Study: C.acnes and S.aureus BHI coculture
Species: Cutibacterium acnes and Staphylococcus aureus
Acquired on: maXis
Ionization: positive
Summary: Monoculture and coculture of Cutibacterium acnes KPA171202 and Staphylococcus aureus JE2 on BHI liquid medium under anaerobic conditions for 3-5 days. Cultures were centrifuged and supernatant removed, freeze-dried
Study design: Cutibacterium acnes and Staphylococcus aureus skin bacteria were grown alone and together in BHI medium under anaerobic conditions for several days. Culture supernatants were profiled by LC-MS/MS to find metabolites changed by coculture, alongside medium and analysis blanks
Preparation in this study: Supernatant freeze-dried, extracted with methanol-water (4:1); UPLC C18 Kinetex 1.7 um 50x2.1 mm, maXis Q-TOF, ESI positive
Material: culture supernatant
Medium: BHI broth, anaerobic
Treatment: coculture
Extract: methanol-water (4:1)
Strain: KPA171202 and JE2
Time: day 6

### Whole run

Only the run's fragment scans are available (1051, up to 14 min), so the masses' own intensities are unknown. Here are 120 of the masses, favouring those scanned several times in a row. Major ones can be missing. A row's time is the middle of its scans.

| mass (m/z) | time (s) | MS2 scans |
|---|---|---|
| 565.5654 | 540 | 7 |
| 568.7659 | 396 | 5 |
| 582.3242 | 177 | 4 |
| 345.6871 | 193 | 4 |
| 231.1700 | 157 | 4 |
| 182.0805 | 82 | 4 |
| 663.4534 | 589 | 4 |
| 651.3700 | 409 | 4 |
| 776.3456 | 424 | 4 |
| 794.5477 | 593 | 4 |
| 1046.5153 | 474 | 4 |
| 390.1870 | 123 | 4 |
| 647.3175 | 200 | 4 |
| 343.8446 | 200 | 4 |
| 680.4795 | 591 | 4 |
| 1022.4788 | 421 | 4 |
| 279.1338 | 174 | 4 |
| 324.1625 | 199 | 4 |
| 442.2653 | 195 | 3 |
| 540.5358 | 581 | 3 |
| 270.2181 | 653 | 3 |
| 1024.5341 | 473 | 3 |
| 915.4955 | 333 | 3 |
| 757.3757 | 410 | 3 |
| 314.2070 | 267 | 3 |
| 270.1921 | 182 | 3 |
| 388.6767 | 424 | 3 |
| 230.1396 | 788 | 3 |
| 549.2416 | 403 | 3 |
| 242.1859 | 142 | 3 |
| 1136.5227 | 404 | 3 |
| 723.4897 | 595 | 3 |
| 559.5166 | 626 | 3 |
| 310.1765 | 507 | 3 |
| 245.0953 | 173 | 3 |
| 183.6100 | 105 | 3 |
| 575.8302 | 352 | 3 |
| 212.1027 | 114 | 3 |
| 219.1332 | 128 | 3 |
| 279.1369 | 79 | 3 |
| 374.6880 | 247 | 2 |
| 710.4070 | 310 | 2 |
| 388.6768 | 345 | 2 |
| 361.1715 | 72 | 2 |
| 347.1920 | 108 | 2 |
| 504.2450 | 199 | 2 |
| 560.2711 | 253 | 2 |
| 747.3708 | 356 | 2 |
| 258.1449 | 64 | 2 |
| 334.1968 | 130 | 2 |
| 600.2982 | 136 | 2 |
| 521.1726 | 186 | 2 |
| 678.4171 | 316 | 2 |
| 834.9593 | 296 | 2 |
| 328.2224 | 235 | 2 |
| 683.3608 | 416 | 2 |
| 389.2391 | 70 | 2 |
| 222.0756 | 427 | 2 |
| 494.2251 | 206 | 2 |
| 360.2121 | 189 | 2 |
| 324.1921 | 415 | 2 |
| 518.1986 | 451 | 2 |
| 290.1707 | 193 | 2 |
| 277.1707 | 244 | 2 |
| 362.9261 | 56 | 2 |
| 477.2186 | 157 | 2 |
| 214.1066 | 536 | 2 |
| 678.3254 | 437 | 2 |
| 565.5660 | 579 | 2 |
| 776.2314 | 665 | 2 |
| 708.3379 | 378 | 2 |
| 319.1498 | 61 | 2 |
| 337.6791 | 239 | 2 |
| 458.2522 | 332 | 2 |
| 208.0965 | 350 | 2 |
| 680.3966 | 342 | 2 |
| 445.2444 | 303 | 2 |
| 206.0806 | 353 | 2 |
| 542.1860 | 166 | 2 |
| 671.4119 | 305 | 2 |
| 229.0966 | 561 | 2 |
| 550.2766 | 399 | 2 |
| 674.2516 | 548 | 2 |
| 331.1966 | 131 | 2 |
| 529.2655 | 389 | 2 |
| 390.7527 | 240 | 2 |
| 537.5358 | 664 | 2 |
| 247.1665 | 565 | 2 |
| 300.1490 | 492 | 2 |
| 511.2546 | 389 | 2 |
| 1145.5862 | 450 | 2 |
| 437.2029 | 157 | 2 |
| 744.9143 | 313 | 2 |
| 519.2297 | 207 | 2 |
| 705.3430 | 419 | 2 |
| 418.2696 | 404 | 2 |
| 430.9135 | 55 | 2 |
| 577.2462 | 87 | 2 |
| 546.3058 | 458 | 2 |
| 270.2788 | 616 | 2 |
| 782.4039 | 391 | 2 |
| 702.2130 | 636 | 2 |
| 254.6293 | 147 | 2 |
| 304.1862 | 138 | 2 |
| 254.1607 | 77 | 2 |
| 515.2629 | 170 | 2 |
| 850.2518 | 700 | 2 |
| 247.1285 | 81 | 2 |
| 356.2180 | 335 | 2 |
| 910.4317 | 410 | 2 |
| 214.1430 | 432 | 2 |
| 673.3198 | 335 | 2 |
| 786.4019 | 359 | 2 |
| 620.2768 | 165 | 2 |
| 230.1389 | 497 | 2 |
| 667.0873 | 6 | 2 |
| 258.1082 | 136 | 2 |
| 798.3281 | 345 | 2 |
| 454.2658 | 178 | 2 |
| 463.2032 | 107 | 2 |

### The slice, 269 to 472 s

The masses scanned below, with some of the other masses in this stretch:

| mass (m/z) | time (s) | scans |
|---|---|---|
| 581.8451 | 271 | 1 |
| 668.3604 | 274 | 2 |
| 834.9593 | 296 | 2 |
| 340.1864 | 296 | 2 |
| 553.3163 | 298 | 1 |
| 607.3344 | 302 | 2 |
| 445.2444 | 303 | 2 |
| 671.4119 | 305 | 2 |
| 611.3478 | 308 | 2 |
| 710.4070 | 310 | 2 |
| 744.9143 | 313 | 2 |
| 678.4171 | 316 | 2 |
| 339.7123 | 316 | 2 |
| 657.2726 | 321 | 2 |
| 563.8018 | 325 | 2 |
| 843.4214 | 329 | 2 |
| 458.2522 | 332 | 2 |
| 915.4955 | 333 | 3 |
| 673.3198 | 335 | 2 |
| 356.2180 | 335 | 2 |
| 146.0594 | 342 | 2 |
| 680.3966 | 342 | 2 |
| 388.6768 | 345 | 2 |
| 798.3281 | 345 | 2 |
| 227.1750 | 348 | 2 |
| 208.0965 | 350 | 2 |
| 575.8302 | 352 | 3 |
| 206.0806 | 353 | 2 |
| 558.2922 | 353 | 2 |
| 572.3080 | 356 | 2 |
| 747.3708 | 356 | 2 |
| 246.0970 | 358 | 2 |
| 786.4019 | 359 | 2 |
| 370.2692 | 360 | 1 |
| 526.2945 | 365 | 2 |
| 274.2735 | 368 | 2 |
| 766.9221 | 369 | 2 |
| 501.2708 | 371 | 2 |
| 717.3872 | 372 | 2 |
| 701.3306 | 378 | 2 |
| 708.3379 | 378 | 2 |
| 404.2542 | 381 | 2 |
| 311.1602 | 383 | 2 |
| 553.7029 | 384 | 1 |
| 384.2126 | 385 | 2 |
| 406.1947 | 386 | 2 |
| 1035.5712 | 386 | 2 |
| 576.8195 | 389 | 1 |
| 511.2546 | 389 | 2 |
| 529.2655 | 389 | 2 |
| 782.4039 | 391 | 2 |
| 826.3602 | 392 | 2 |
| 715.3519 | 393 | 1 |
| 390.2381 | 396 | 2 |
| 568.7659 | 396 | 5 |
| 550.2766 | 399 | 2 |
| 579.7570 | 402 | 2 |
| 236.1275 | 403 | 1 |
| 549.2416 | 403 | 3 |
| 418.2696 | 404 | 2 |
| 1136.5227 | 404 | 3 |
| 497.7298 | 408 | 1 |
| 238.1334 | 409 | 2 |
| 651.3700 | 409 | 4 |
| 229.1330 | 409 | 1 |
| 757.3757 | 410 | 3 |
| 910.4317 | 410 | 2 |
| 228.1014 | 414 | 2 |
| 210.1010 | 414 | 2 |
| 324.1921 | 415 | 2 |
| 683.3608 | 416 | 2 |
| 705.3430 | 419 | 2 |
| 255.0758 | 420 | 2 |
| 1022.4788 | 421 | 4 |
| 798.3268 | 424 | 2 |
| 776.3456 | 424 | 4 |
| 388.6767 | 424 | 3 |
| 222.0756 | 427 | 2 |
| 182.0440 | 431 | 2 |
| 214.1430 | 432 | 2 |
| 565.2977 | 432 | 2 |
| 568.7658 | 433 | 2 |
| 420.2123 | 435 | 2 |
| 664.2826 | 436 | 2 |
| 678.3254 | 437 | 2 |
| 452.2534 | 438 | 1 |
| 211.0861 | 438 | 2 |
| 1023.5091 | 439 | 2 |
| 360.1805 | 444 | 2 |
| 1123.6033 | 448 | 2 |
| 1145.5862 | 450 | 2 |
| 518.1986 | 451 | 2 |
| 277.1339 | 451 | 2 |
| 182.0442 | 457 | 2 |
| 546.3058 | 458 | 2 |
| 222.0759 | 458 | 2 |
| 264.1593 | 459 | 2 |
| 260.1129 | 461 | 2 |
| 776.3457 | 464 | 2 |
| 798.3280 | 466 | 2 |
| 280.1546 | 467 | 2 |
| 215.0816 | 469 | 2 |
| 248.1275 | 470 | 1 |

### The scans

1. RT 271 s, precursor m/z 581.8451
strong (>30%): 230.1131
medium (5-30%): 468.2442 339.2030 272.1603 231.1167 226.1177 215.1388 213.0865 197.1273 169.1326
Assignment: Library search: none. Formula: undetermined. Small ions: 169.1326 C9H17N2O+.

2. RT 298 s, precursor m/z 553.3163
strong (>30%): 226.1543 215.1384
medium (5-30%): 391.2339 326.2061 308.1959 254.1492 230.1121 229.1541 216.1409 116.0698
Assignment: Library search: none. Formula: undetermined. Small ions: 116.0698 C5H10NO2+.

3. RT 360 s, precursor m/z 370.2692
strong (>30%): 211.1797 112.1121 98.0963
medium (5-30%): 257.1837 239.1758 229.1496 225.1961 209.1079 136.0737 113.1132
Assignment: Likely formula C19H35N3O4 ([M+H]+, ion C19H36N3O4+). (p = 0.71). Likely class: Carboxylic acids and derivatives.
Annotated peaks: 257.1837 C13H25N2O3+ (C6H11NO lost); 225.1961 C13H25N2O+ (C6H11NO3 lost); 211.1797 C12H23N2O+ (C7H13NO3 lost); 112.1121 C7H14N+; 98.0963 C6H12N+

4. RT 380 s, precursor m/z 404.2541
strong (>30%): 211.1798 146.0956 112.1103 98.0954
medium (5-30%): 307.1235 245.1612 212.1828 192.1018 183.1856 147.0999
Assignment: Tentative composition C22H34N3O4+. (p = 0.58).
Annotated peaks: 211.1798 C12H23N2O+ (C10H11NO3 lost); 192.1018 C11H14NO2+; 183.1856 C11H23N2+; 146.0956 C10H12N+; 98.0954 C6H12N+
Possible structures for C22H33N3O4 [M+H]+ (probability): 0.15 CC(C)C(N)C(=O)NCC1CCC(C(=O)NC(Cc2ccccc2)C(=O)O)CC1; 0.85 other

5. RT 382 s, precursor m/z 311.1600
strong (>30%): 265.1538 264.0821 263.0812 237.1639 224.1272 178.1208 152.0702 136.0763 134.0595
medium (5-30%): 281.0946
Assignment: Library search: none. Formula: undetermined. Precursor loses CH2O2 to 265.1538. Small ions: 152.0702 C8H10NO2+.

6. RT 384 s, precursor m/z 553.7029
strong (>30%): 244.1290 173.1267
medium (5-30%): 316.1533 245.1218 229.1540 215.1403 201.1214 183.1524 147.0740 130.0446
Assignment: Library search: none. Formula: undetermined.

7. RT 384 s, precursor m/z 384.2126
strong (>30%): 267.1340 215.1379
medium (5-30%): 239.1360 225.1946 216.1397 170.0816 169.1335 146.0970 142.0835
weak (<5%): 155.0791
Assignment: Likely formula C18H29N3O6 ([M+H]+, ion C18H30N3O6+). (p = 0.96).
Annotated peaks: 225.1946 C13H25N2O+ (C5H5NO5 lost); 215.1379 C10H19N2O3+ (C8H11NO3 lost); 169.1335 C9H17N2O+

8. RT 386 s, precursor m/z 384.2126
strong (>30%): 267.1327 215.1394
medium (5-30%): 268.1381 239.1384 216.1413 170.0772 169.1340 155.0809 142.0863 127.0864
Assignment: The ion is C18H30N3O6+. A better scan would help confirm this.

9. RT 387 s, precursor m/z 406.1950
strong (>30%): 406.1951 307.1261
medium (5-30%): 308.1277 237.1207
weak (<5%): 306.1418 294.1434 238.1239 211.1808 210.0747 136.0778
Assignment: Comes out with scan 7, and the two masses fit one molecule, C18H29N3O6, as [M+H]+ there and [M+Na]+ here. So this ion is probably C18H29N3NaO6+.
Annotated peaks: 406.1951 precursor; 237.1207 C10H18N2NaO3+ (C8H11NO3 lost); 210.0747 C10H12NO4+ (C8H17N2NaO2 lost)

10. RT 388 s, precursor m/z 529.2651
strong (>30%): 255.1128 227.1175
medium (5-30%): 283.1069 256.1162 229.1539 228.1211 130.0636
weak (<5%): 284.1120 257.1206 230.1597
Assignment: Tentative composition C27H37N4O7+. This ion alone may not settle the call.

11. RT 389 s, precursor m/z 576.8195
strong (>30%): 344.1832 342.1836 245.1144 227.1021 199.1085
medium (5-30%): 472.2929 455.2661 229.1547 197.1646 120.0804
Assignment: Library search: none. Formula: undetermined. Small ions: 120.0804 C8H10N+.

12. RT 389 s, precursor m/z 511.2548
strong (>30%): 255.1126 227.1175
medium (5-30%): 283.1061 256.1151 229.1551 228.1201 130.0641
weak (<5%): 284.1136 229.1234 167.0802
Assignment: Likely formula C27H34N4O6 ([M+H]+, ion C27H35N4O6+). (p = 0.95).
Annotated peaks: 283.1061 C16H15N2O3+; 255.1126 C15H15N2O2+; 227.1175 C14H15N2O+; 130.0641 C9H8N+

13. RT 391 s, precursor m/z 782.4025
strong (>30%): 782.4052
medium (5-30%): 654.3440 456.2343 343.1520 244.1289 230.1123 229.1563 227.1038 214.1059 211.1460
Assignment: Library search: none. Formula: undetermined.

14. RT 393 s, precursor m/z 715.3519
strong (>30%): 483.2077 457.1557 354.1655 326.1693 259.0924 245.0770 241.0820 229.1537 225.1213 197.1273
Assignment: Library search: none. Formula: undetermined.

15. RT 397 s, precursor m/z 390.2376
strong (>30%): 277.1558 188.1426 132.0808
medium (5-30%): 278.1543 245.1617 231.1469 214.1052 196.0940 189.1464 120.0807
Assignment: Tentative composition C21H32N3O4+. (p = 0.78).
Annotated peaks: 277.1558 C18H19N3+•; 188.1426 C13H18N+; 132.0808 C9H10N+; 120.0807 C8H10N+

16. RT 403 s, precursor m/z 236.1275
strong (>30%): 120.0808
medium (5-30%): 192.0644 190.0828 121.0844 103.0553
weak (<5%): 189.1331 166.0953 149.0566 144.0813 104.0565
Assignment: Tentatively Phe-C4:0, CCCC(=O)NC(Cc1ccccc1)C(=O)O or a related isomer (C13H17NO3, [M+H]+). A better scan would help confirm this. (p = 0.53).
Annotated peaks: 192.0644 C10H10NO3+ (C3H8 lost); 120.0808 C8H10N+ (C5H8O3 lost)
Possible structures for C13H17NO3 [M+H]+ (probability): 0.40 Phe-C4:0, CCCC(=O)NC(Cc1ccccc1)C(=O)O; 0.60 other

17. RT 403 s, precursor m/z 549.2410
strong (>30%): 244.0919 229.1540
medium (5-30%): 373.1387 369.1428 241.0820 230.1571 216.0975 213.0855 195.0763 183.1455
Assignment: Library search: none. Formula: undetermined.

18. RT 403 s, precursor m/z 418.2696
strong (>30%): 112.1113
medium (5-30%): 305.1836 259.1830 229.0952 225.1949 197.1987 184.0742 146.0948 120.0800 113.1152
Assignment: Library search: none. Tentative formulas, best first: C23H36N3O4+, score 0.26. Small ions: 120.0800 C8H10N+, 112.1113 C7H14N+.

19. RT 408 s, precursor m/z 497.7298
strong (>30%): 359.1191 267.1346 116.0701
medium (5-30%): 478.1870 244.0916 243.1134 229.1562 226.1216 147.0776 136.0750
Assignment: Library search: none. Formula: undetermined. Small ions: 136.0750 C8H10NO+, 116.0701 C5H10NO2+.

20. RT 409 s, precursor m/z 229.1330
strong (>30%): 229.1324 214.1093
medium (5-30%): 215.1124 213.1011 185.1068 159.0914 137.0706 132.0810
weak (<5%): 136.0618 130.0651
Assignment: [M+H]+ of C14H16N2O, probably Aureusimine B, CC(C)c1ncc(Cc2ccccc2)[nH]c1=O. (p = 0.72). Likely class: Diazines.
Annotated peaks: 229.1324 precursor; 214.1093 C13H14N2O+•; 213.1011 C13H13N2O+ (CH4 lost); 185.1068 C12H13N2+ (C2H4O lost); 159.0914 C10H11N2+ (C4H6O lost); 137.0706 C7H9N2O+ (piece *c1cnc(C(C)C)c(=O)[nH]1); 132.0810 C9H10N+ (C5H7NO lost); 130.0651 C9H8N+ (C5H9NO lost)
Possible structures for C14H16N2O [M+H]+ (probability): 0.72 Aureusimine B, CC(C)c1ncc(Cc2ccccc2)[nH]c1=O; 0.28 other

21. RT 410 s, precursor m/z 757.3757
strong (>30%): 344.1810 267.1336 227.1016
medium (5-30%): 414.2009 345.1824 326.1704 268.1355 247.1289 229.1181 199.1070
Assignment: Tentative composition C37H53N6O11+. (p = 0.78).
Annotated peaks: 414.2009 C22H28N3O5+; 344.1810 C15H26N3O6+; 326.1704 C15H24N3O5+; 247.1289 C11H15N6O+; 227.1016 C10H15N2O4+; 199.1070 C9H15N2O3+

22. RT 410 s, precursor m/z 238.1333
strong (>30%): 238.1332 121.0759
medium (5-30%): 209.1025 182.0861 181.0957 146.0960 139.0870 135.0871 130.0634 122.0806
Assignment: Tentative composition C15H16N3+.

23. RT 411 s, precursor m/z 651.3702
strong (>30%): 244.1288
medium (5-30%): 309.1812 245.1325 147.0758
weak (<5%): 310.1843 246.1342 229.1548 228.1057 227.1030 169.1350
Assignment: The ion is C31H51N6O9+. (p = 0.95).
Annotated peaks: 309.1812 C17H21N6+; 244.1288 C10H18N3O4+; 227.1030 C11H11N6+; 147.0758 C5H11N2O3+

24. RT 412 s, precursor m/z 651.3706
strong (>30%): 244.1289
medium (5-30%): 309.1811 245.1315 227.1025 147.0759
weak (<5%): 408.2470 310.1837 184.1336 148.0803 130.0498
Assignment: The ion is C31H51N6O9+. (p = 0.95).
Annotated peaks: 309.1811 C17H21N6+; 244.1289 C10H18N3O4+; 147.0759 C5H11N2O3+

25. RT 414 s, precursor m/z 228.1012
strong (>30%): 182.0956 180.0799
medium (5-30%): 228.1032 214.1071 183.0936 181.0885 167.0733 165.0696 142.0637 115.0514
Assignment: Likely formula C14H13NO2 ([M+H]+, ion C14H14NO2+). (p = 0.95).
Annotated peaks: 228.1032 precursor; 182.0956 C13H12N+ (CH2O2 lost); 181.0885 C13H11N+•; 180.0799 C13H10N+ (CH4O2 lost); 165.0696 C13H9+ (CH5NO2 lost); 142.0637 C10H8N+ (C4H6O2 lost)
Possible structures for C14H13NO2 [M+H]+ (probability): 0.42 2-(2-anilinophenyl)acetic acid, O=C(O)Cc1ccccc1Nc1ccccc1; 0.05 1,2,3,4-tetrahydrobenzo[f]quinoline-3-carboxylic acid, O=C(O)C1CCc2c(ccc3ccccc23)N1; 0.53 other

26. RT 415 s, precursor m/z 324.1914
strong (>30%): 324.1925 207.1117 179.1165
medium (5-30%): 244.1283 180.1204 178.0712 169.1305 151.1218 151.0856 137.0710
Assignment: Likely formula C16H25N3O4 ([M+H]+, ion C16H26N3O4+). (p = 0.94). Likely class: Carboxylic acids and derivatives.
Annotated peaks: 324.1925 precursor; 244.1283 C10H18N3O4+ (C6H8 lost); 207.1117 C11H15N2O2+ (C5H11NO2 lost); 179.1165 C10H15N2O+ (C6H11NO3 lost); 151.1218 C9H15N2+ (C7H11NO4 lost); 151.0856 C8H11N2O+ (C8H15NO3 lost); 137.0710 C7H9N2O+ (C9H17NO3 lost)

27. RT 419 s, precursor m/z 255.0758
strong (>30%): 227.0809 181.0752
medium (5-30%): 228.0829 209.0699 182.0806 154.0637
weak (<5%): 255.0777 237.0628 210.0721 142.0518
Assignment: The ion is C14H11N2O3+. (p = 1.00).
Annotated peaks: 255.0777 precursor; 227.0809 C13H11N2O2+ (CO lost); 209.0699 C13H9N2O+ (CH2O2 lost); 181.0752 C12H9N2+ (C2H2O3 lost); 154.0637 C11H8N+ (C3H3NO3 lost)

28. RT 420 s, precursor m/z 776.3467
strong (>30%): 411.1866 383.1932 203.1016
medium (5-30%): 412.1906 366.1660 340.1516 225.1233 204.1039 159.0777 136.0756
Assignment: Likely formula C35H49N7O13 ([M+H]+, ion C35H50N7O13+). (p = 0.93). Likely class: Polypeptides.
Annotated peaks: 411.1866 C18H27N4O7+; 366.1660 C18H20N7O2+; 225.1233 C11H17N2O3+; 203.1016 C8H15N2O4+; 159.0777 C9H9N3+•; 136.0756 C8H10NO+
Possible structures for C35H49N7O13 [M+H]+ (probability): 0.10 CC(C)CC(NC(=O)C1CCC(=O)N1)C(=O)NC(CC(=O)O)C(=O)NC(C)C(=O)NC(Cc1ccc(O)cc1)C(=O)N1CCCC1C(=O)NC(CO)C(=O)O (in silico); 0.90 other

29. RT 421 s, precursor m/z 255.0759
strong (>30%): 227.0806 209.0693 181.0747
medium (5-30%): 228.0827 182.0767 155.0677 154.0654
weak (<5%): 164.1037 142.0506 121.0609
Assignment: Likely formula C14H10N2O3 ([M+H]+, ion C14H11N2O3+). (p = 0.98).
Annotated peaks: 227.0806 C13H11N2O2+ (CO lost); 209.0693 C13H9N2O+ (CH2O2 lost); 181.0747 C12H9N2+ (C2H2O3 lost); 154.0654 C11H8N+ (C3H3NO3 lost)
Possible structures for C14H10N2O3 [M+H]+ (probability): 0.15 9H-Pyrido(3,4-b)indole-3-carboxylic acid, 1-acetyl-, CC(=O)c1nc(C(=O)O)cc2c1[nH]c1ccccc12; 0.10 O=C(O)c1cc2c([nH]c3ccccc32)c(C=CO)n1 (in silico); 0.75 other

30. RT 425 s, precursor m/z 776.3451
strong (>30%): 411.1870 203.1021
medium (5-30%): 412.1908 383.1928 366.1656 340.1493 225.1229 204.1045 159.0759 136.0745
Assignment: Likely formula C35H49N7O13 ([M+H]+, ion C35H50N7O13+). (p = 0.95). Likely class: Polypeptides.
Annotated peaks: 225.1229 C11H17N2O3+; 159.0759 C6H11N2O3+; 136.0745 C8H10NO+
Possible structures for C35H49N7O13 [M+H]+ (probability): 0.10 CC(C)CC(NC(=O)C1CCC(=O)N1)C(=O)NC(CC(=O)O)C(=O)NC(C)C(=O)NC(Cc1ccc(O)cc1)C(=O)N1CCCC1C(=O)NC(CO)C(=O)O (in silico); 0.90 other

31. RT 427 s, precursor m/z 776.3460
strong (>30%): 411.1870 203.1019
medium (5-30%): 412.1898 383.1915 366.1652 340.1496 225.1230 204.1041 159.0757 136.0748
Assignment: Likely formula C35H49N7O13 ([M+H]+, ion C35H50N7O13+). (p = 0.95). Likely class: Polypeptides.
Annotated peaks: 383.1915 C17H27N4O6+; 225.1230 C11H17N2O3+; 203.1019 C8H15N2O4+; 159.0757 C6H11N2O3+; 136.0748 C8H10NO+
Possible structures for C35H49N7O13 [M+H]+ (probability): 0.10 CC(C)CC(NC(=O)C1CCC(=O)N1)C(=O)NC(CC(=O)O)C(=O)NC(C)C(=O)NC(Cc1ccc(O)cc1)C(=O)N1CCCC1C(=O)NC(CO)C(=O)O (in silico); 0.90 other

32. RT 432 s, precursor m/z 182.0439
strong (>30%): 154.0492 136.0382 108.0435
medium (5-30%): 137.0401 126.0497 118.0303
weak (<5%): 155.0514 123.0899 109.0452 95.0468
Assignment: Likely formula C8H7NO4 ([M+H]+, ion C8H8NO4+). (p = 0.94).
Annotated peaks: 154.0492 C7H8NO3+ (CO lost); 136.0382 C7H6NO2+ (CH2O2 lost); 108.0435 C6H6NO+ (C2H2O3 lost)

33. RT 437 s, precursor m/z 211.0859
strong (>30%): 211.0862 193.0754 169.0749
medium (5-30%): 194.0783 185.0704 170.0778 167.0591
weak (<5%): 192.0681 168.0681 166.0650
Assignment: Level 2: 1-acetyl beta carboline | C13H10N2O | [M+H]+ | c12[nH]c3ccccc3c1ccnc2C(C)=O. Compound class: Harmala alkaloids.
Annotated peaks: 211.0862 precursor; 193.0754 C13H9N2+ (H2O lost); 185.0704 C11H9N2O+ (C2H2 lost); 169.0749 C11H9N2+ (C2H2O lost); 167.0591 C11H7N2+ (C2H4O lost); 166.0650 C12H8N+ (CH3NO lost)

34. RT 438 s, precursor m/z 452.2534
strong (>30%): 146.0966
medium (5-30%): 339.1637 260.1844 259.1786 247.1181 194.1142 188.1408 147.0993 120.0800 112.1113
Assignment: Tentative composition C26H34N3O4+. (p = 0.63).
Annotated peaks: 259.1786 C16H23N2O+ (C10H11NO3 lost); 146.0966 C10H12N+; 120.0800 C8H10N+; 112.1113 C7H14N+

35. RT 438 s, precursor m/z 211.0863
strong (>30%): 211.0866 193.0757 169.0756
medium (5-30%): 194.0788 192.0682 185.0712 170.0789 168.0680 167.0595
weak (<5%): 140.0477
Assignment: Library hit: 1-acetyl beta carboline; C13H10N2O; [M+H]+; CC(=O)c1nccc2c1[nH]c1ccccc12. Belongs to Alkaloids and derivatives / Harmala alkaloids.
Annotated peaks: 211.0866 precursor; 193.0757 C13H9N2+ (H2O lost); 169.0756 C11H9N2+ (C2H2O lost); 167.0595 C11H7N2+ (C2H4O lost)

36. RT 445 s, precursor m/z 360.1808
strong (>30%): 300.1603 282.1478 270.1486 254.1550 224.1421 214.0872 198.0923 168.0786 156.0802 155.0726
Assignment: Likely formula C20H25NO5 ([M+H]+, ion C20H26NO5+). (p = 0.90).
Annotated peaks: 282.1478 C18H20NO2+ (C2H6O3 lost); 270.1486 C17H20NO2+ (C3H6O3 lost); 224.1421 C16H18N+ (C4H8O5 lost); 156.0802 C11H10N+; 155.0726 C11H9N+•

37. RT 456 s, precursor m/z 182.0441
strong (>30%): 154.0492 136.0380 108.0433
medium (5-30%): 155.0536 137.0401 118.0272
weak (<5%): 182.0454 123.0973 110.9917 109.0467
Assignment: Likely formula C8H7NO4 ([M+H]+, ion C8H8NO4+). (p = 0.94).
Annotated peaks: 182.0454 precursor; 154.0492 C7H8NO3+ (CO lost); 136.0380 C7H6NO2+ (CH2O2 lost); 118.0272 C7H4NO+ (CH2O2 + H2O lost); 108.0433 C6H6NO+ (C2H2O3 lost)

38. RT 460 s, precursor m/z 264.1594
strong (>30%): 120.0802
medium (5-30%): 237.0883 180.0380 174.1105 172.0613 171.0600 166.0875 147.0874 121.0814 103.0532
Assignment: Likely formula C15H21NO3 ([M+H]+, ion C15H22NO3+). (p = 0.92). Likely class: Carboxylic acids and derivatives.
Annotated peaks: 120.0802 C8H10N+ (C7H12O3 lost); 103.0532 C8H7+ (C7H15NO3 lost)

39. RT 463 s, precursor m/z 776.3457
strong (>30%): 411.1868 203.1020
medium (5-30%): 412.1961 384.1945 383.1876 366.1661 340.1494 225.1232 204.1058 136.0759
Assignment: Likely formula C35H49N7O13 ([M+H]+, ion C35H50N7O13+). (p = 0.92). Likely class: Polypeptides.
Annotated peaks: 383.1876 C12H27N6O8+; 366.1661 C18H20N7O2+; 225.1232 C11H17N2O3+; 203.1020 C8H15N2O4+; 136.0759 C8H10NO+
Possible structures for C35H49N7O13 [M+H]+ (probability): 0.10 CC(C)CC(NC(=O)C1CCC(=O)N1)C(=O)NC(CC(=O)O)C(=O)NC(C)C(=O)NC(Cc1ccc(O)cc1)C(=O)N1CCCC1C(=O)NC(CO)C(=O)O (in silico); 0.90 other

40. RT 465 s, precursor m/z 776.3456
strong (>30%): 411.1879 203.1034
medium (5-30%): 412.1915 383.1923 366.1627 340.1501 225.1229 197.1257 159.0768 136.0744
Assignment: Likely formula C35H49N7O13 ([M+H]+, ion C35H50N7O13+). (p = 0.92). Likely class: Polypeptides.
Annotated peaks: 225.1229 C11H17N2O3+; 203.1034 C9H11N6+; 136.0744 C8H10NO+
Possible structures for C35H49N7O13 [M+H]+ (probability): 0.10 CC(C)CC(NC(=O)C1CCC(=O)N1)C(=O)NC(CC(=O)O)C(=O)NC(C)C(=O)NC(Cc1ccc(O)cc1)C(=O)N1CCCC1C(=O)NC(CO)C(=O)O (in silico); 0.90 other

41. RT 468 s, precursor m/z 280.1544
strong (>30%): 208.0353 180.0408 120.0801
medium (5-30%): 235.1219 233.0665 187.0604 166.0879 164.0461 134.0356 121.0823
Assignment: The ion is C15H22NO4+. (p = 0.95). Likely class: Carboxylic acids and derivatives.
Annotated peaks: 180.0408 C9H8O4+•; 164.0461 C9H8O3+•; 134.0356 C8H6O2+•; 120.0801 C8H10N+ (C7H12O4 lost)

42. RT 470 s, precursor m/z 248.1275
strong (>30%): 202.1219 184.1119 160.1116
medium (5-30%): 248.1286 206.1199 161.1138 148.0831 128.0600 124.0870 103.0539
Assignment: Likely formula C14H17NO3 ([M+H]+, ion C14H18NO3+). (p = 0.96). Likely class: Carboxylic acids and derivatives.
Annotated peaks: 248.1286 precursor; 202.1219 C13H16NO+ (CH2O2 lost); 184.1119 C13H14N+ (CH2O2 + H2O lost); 160.1116 C11H14N+ (C3H4O3 lost); 103.0539 C8H7+ (C6H11NO3 lost)
Possible structures for C14H17NO3 [M+H]+ (probability): 0.45 2-(4-oxopent-2-en-2-ylamino)-3-phenylpropanoic acid, CC(=O)C=C(C)NC(Cc1ccccc1)C(=O)O; 0.55 other

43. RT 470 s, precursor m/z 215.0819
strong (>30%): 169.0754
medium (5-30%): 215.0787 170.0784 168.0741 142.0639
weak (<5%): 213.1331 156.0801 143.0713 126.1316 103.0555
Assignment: Likely formula C12H10N2O2 ([M+H]+, ion C12H11N2O2+). (p = 0.95).
Annotated peaks: 215.0787 precursor; 169.0754 C11H9N2+ (CH2O2 lost); 142.0639 C10H8N+ (C2H3NO2 lost)
Possible structures for C12H10N2O2 [M+H]+ (probability): 0.14 4,9-dihydro-3H-pyrido[3,4-b]indole-3-carboxylic acid, O=C(O)C1Cc2c([nH]c3ccccc23)C=N1; 0.04 1H-perimidin-2-ylmethanediol, OC(O)C1=Nc2cccc3cccc(c23)N1; 0.03 3,6-dihydropyrrolo[3,2-e]indol-2-ylmethyl formate, O=COCc1cc2c(ccc3[nH]ccc32)[nH]1; 0.79 other

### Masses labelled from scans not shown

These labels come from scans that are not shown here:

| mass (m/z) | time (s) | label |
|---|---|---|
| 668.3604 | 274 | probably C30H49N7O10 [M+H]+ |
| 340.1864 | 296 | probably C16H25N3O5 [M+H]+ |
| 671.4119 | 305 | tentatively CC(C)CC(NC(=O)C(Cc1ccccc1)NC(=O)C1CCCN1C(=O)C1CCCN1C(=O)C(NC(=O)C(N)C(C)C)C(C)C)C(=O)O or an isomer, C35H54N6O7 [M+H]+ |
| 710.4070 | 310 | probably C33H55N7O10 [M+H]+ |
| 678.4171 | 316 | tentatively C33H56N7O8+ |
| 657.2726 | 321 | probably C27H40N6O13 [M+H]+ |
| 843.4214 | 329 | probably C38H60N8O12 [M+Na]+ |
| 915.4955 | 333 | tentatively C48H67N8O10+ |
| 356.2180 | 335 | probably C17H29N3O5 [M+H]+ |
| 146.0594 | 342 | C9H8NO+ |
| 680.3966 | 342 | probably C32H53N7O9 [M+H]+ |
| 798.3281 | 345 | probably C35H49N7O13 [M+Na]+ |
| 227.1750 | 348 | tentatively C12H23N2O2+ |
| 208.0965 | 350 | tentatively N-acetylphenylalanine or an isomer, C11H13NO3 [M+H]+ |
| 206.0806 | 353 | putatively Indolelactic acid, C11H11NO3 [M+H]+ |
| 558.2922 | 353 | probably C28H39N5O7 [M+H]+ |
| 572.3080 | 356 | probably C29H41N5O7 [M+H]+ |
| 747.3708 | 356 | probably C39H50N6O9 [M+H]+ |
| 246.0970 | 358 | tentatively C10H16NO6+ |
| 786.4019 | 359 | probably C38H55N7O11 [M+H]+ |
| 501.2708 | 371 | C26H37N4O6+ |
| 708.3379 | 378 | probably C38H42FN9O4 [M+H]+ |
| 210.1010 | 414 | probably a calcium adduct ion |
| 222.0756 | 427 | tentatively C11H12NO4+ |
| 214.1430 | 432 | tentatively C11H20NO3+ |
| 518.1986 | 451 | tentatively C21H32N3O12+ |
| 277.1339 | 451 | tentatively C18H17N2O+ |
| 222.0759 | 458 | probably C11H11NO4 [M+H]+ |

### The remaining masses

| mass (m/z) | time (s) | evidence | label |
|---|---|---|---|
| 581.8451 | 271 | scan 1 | no label |
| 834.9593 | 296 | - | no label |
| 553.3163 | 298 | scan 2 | no label |
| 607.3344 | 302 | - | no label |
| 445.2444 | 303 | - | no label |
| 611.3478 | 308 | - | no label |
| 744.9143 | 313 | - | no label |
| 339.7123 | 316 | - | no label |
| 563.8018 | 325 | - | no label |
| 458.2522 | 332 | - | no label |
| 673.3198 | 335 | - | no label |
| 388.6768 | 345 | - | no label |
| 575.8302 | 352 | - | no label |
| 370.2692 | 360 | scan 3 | probably C19H35N3O4 [M+H]+ |
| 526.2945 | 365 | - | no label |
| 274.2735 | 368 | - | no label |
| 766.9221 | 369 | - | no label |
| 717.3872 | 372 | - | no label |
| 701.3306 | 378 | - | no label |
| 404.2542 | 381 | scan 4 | tentatively C22H34N3O4+ |
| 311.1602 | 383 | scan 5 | no label |
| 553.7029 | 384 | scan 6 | no label |
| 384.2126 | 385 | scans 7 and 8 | probably C18H29N3O6 [M+H]+ |
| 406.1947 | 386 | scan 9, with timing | probably [M+Na]+ of the molecule that gives 384.2126 (C18H29N3O6) |
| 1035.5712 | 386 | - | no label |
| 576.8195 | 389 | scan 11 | no label |
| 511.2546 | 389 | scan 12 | probably C27H34N4O6 [M+H]+ |
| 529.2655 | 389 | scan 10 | tentatively C27H37N4O7+ |
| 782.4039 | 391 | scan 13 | no label |
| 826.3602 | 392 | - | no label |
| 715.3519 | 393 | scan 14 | no label |
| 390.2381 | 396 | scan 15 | tentatively C21H32N3O4+ |
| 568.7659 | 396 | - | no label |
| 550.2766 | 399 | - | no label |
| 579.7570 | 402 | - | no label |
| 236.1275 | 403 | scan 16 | tentatively Phe-C4:0 or an isomer, C13H17NO3 [M+H]+ |
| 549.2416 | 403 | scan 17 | no label |
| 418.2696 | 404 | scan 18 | no label |
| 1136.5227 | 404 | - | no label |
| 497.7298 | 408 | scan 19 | no label |
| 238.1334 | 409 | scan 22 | tentatively C15H16N3+ |
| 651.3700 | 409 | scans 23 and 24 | C31H51N6O9+ |
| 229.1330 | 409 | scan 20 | likely Aureusimine B, C14H16N2O [M+H]+ |
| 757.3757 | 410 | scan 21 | tentatively C37H53N6O11+ |
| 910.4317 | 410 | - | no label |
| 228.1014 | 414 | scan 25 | probably C14H13NO2 [M+H]+ |
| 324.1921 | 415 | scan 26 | probably C16H25N3O4 [M+H]+ |
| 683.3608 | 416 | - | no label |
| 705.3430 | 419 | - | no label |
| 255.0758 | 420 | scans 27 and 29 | probably C14H10N2O3 [M+H]+ |
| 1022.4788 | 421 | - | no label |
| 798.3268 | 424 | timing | probably [M+Na]+ of the molecule that gives 776.3456 (C35H49N7O13) |
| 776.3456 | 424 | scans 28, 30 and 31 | probably C35H49N7O13 [M+H]+ |
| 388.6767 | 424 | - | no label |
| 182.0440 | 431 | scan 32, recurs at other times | probably C8H7NO4 [M+H]+ (perhaps background, or a peak's tail) |
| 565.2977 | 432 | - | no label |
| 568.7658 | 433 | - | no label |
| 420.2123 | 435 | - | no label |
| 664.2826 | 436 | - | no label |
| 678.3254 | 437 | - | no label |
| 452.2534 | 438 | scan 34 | tentatively C26H34N3O4+ |
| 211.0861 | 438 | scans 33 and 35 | putatively 1-acetyl beta carboline, C13H10N2O [M+H]+ |
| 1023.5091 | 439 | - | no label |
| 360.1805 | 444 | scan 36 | probably C20H25NO5 [M+H]+ |
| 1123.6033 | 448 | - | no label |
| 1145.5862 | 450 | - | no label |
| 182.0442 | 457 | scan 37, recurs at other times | probably C8H7NO4 [M+H]+ (perhaps background, or a peak's tail) |
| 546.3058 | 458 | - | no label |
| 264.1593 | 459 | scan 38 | probably C15H21NO3 [M+H]+ |
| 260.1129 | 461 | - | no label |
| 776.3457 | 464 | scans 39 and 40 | probably C35H49N7O13 [M+H]+ |
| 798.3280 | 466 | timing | probably [M+Na]+ of the molecule that gives 776.3457 (C35H49N7O13) |
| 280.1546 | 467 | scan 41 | C15H22NO4+ |
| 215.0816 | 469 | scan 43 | probably C12H10N2O2 [M+H]+ |
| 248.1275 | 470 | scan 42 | probably C14H17NO3 [M+H]+ |

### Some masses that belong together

- At 385 s, 2 masses probably come from one molecule, C18H29N3O6: 384.2126 [M+H]+ and 406.1947 [M+Na]+.
- At 424 s, 2 masses probably come from one molecule, C35H49N7O13: 776.3456 [M+H]+ and 798.3268 [M+Na]+.
- At 464 s, 2 masses probably come from one molecule, C35H49N7O13: 776.3457 [M+H]+ and 798.3280 [M+Na]+.